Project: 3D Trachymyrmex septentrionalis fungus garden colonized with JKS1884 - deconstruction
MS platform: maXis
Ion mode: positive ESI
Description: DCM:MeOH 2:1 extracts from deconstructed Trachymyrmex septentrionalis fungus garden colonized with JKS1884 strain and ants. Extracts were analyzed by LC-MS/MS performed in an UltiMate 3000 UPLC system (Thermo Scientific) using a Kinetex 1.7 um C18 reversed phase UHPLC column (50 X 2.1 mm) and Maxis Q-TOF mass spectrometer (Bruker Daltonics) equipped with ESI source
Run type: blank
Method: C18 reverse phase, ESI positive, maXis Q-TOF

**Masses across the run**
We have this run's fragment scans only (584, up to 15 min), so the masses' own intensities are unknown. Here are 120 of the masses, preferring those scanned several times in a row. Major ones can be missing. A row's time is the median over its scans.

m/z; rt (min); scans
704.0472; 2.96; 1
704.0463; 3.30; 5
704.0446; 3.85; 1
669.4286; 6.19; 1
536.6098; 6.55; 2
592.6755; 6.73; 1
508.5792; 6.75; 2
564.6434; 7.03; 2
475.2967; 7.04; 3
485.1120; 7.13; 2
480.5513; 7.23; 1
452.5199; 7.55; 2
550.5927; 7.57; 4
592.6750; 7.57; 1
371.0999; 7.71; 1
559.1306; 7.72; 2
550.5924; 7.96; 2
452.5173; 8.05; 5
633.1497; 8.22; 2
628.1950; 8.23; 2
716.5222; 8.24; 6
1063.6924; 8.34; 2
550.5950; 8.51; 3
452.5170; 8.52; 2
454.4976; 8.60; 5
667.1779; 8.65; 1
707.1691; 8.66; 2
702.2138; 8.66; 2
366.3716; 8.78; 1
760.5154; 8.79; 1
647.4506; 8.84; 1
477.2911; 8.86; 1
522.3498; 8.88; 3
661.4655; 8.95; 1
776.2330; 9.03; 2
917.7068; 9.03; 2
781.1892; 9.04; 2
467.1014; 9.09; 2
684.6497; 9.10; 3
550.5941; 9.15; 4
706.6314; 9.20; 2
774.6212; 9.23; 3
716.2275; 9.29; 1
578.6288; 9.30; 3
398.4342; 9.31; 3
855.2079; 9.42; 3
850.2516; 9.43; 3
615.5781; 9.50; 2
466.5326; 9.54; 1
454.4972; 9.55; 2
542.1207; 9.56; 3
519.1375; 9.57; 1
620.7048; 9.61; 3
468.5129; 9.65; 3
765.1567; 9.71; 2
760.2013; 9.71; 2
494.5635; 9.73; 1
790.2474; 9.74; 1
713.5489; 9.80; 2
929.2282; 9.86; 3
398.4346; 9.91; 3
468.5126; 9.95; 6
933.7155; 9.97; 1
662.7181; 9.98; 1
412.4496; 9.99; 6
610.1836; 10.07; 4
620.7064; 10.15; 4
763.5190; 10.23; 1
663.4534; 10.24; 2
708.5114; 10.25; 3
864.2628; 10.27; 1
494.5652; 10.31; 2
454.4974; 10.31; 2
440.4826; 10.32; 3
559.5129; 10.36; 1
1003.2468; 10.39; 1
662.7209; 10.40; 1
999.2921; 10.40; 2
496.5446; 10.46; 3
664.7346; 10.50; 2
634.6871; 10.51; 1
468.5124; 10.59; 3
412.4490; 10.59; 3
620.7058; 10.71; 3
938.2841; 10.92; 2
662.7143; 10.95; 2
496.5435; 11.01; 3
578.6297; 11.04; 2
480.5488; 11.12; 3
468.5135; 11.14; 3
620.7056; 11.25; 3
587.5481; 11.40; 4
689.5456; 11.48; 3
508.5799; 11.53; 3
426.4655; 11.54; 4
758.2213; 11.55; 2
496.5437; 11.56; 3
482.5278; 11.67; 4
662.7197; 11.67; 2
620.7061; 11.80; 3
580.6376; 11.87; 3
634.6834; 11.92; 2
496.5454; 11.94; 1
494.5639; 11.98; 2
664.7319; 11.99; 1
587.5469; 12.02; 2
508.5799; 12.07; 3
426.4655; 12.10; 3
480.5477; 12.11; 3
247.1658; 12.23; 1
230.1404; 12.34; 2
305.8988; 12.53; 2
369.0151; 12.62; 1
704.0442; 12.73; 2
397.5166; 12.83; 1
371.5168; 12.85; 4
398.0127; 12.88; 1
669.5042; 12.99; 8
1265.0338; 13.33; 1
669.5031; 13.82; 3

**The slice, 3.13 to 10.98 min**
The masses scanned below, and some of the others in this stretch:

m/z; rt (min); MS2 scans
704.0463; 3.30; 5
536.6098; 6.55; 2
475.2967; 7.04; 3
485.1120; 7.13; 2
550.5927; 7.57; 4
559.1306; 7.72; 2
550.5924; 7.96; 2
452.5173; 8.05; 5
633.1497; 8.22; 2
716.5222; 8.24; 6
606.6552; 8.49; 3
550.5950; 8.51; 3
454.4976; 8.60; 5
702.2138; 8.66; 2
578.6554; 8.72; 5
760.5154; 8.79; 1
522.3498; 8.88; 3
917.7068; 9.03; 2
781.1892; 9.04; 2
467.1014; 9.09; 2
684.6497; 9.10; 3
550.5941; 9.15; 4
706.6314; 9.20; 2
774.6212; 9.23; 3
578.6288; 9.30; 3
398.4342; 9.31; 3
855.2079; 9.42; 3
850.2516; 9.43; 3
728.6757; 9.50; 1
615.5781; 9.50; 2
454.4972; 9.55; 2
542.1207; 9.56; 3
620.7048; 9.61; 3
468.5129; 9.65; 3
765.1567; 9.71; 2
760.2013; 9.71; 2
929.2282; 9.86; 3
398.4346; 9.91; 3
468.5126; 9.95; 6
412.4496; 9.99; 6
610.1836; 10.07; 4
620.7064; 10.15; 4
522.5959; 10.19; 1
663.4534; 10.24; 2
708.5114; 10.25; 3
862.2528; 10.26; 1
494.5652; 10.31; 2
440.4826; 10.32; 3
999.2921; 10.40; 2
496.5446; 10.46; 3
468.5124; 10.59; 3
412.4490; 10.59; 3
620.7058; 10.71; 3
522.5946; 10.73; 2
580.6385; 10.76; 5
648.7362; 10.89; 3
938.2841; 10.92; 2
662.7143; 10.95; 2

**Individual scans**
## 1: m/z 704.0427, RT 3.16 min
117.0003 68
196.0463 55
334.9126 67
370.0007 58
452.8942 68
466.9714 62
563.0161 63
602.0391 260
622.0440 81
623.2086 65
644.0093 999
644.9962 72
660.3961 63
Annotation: C19H22ClF3N3O20+ fits the precursor's mass; [M+H]+ of C19H21ClF3N3O20. Structure not assigned.

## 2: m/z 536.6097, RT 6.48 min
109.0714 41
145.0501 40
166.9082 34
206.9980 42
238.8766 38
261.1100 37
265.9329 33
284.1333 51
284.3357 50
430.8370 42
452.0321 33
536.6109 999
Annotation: Tentative composition C37H78N+. A better scan would help confirm this.

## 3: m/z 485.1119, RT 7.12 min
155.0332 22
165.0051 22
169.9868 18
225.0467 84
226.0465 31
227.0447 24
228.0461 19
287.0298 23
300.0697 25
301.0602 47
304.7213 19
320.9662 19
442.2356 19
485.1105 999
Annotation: The ion is C23H21F3N2NaO3S+. This ion alone may not settle the call.

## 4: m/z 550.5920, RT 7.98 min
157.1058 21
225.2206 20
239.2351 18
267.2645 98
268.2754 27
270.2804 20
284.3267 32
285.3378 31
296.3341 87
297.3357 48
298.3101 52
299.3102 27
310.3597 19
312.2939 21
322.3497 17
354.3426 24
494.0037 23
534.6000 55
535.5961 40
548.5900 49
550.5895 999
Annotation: Tentative composition C37H76NO+. A better scan would help confirm this.

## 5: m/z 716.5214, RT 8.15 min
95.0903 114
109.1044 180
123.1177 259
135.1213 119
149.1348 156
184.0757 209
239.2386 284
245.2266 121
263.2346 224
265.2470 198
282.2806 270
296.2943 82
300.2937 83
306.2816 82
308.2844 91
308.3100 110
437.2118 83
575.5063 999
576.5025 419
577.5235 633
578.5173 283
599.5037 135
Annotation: Fragments: 576.5025 C36H66NO4+, 575.5063 C37H67O4+, 239.2386 C16H31O+. The ion is C39H75NO8P+. Likely class: Glycerophospholipids.

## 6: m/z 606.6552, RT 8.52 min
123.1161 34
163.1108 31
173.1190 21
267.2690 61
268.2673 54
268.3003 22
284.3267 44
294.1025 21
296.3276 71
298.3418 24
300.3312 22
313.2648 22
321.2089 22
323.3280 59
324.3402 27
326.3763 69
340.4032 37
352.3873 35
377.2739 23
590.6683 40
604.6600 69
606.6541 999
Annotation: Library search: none. No formula scored well. Low-mass fragments fit 123.1161 C9H15+.

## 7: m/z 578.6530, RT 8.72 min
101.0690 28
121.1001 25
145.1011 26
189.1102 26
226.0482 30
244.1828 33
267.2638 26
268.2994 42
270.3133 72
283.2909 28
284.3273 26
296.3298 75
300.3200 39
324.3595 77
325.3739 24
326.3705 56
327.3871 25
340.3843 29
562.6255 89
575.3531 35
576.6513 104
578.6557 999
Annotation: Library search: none. No formula scored well. Low-mass fragments fit 145.1011 C11H13+.

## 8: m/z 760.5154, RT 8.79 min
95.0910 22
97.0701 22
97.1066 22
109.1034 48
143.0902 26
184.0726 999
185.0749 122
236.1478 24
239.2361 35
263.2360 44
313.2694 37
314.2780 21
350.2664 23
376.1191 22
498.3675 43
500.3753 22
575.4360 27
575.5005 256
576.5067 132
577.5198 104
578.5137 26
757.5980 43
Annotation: Tentative composition C40H75NO10P+. A better scan would help confirm this.

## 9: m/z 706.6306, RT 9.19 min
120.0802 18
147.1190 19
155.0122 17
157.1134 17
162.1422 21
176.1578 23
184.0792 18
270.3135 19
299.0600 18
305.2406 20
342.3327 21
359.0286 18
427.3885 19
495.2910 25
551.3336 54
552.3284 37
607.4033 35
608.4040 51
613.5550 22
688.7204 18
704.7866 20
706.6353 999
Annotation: The ion is C42H85NNaO5+. This ion alone may not settle the call.

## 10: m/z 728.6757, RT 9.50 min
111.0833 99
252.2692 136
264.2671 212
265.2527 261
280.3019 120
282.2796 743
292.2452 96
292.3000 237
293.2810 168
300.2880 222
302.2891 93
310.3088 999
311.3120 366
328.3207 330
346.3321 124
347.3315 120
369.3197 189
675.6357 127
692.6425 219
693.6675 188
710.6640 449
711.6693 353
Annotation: Assigned product ions: 710.6640 C44H88NO5+, 328.3207 C20H42NO2+, 282.2796 C18H36NO+. Tentative composition C44H90NO6+.

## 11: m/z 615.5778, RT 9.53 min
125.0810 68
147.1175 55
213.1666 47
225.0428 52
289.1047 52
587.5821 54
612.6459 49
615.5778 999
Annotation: The ion is C38H76N2NaO2+. This ion alone may not settle the call.

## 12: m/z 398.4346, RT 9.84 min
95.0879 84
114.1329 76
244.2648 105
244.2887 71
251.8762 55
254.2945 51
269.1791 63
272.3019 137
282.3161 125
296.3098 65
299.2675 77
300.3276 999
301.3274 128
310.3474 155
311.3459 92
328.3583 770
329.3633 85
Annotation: Tentative composition C26H56NO+. A better scan would help confirm this.

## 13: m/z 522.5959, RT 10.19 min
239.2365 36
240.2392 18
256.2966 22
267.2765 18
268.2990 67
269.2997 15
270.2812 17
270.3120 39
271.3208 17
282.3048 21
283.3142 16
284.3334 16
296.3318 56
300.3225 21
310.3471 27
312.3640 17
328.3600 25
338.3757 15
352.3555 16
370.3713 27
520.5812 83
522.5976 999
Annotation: Peaks explained: 312.3640 C21H46N+, 310.3471 C21H44N+, 296.3318 C20H42N+, 268.2990 C18H38N+. The ion is C36H76N+.

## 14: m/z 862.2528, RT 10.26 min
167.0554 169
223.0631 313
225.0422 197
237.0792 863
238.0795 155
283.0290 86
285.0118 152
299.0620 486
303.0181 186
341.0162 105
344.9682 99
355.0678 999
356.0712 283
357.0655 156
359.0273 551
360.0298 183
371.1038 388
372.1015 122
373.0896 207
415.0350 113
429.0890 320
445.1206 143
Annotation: Reads as siloxane background ion.

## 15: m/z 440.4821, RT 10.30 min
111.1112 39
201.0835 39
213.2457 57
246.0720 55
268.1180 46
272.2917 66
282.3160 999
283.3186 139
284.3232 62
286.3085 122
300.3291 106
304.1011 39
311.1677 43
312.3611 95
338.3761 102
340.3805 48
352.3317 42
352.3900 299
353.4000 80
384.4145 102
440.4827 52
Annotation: Tentative composition C29H62NO+. A better scan would help confirm this.

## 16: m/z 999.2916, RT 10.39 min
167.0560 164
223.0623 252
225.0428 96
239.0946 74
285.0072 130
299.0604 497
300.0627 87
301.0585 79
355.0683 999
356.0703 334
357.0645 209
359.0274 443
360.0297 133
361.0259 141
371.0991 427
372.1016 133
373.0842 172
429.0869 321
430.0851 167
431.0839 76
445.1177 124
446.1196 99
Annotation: Reads as siloxane background ion.

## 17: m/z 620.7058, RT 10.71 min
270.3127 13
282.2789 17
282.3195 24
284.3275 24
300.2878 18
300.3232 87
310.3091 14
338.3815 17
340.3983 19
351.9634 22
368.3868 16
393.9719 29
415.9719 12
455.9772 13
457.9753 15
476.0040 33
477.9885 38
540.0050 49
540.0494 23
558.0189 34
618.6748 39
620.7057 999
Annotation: Reads as inorganic or metal-containing ion. A better scan would help confirm this.

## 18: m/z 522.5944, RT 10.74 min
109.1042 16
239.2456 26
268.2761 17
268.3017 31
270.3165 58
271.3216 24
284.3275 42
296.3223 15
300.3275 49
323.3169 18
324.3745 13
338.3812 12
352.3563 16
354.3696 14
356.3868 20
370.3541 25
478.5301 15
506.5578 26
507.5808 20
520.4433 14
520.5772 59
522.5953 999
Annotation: Tentative composition C36H76N+. A better scan would help confirm this.

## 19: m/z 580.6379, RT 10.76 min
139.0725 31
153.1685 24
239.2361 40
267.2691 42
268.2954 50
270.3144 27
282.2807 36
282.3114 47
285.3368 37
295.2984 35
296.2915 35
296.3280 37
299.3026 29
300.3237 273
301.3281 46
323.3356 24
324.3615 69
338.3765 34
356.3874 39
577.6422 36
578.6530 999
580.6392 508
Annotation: The ion is C39H82NO+. A better scan would help confirm this.

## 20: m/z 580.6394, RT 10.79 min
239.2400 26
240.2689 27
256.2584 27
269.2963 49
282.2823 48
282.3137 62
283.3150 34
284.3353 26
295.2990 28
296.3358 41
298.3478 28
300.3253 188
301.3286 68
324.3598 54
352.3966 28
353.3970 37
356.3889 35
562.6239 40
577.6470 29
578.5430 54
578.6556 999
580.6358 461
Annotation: The ion is C39H82NO+. A better scan would help confirm this.

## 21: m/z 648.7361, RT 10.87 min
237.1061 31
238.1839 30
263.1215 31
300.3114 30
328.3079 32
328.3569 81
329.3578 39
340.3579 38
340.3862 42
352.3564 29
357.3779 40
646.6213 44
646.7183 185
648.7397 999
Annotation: Tentative composition C45H94N+. A better scan would help confirm this.

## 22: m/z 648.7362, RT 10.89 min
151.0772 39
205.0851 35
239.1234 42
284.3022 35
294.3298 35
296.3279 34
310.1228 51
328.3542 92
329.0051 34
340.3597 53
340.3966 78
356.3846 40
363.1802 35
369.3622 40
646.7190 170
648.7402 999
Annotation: Tentative composition C45H94N+. A better scan would help confirm this.

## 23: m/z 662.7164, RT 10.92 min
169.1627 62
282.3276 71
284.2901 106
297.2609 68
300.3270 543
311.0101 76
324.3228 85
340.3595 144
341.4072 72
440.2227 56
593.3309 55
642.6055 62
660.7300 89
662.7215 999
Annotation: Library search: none. Candidate ion formulas, none certain: C45H92NO+, score 0.27.

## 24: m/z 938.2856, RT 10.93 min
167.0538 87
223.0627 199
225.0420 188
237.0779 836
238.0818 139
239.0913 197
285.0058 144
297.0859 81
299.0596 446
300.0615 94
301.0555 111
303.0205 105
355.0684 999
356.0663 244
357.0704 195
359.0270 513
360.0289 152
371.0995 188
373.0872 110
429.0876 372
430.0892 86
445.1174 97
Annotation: Reads as siloxane background ion.

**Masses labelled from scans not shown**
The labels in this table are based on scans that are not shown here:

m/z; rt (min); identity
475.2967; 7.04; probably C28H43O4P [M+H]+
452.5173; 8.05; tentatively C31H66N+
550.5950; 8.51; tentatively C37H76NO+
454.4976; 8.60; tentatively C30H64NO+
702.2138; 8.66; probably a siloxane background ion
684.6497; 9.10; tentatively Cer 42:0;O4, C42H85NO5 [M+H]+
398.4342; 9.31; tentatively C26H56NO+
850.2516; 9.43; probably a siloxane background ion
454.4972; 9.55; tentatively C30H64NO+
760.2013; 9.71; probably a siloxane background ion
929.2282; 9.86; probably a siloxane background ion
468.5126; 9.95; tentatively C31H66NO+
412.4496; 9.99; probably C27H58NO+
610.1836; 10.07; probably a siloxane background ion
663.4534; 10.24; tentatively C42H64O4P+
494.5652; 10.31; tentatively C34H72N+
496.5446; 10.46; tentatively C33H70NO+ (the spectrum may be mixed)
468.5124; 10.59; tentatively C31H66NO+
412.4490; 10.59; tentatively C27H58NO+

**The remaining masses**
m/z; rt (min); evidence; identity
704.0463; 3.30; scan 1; probably C19H21ClF3N3O20 [M+H]+
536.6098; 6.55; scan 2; tentatively C37H78N+
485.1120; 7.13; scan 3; probably C23H21F3N2NaO3S+
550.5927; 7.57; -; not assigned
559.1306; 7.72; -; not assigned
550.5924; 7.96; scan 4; tentatively C37H76NO+
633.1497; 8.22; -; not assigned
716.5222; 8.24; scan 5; C39H75NO8P+
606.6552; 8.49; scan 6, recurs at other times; not assigned (perhaps background, or a peak's tail)
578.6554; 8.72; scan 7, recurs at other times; not assigned (perhaps background, or a peak's tail)
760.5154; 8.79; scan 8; tentatively C40H75NO10P+
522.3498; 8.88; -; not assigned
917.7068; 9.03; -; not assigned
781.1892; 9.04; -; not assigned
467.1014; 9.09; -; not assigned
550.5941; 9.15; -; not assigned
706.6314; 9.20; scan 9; probably C42H85NNaO5+
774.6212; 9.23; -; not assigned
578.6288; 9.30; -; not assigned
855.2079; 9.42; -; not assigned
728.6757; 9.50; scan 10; tentatively C44H90NO6+
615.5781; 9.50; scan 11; probably C38H76N2NaO2+
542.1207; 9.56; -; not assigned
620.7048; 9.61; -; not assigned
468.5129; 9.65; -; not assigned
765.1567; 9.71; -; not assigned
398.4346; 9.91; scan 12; tentatively C26H56NO+
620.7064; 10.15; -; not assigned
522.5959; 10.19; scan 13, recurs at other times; probably C36H76N+ (perhaps background, or a peak's tail)
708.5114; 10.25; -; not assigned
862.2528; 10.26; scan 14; probably a siloxane background ion
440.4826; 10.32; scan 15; tentatively C29H62NO+
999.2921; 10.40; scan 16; probably a siloxane background ion
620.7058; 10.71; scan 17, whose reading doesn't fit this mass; not assigned
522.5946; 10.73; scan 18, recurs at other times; tentatively C36H76N+ (perhaps background, or a peak's tail)
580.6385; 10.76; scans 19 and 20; probably C39H82NO+
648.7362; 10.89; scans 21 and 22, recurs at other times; tentatively C45H94N+ (perhaps background, or a peak's tail)
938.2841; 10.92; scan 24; probably a siloxane background ion
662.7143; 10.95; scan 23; not assigned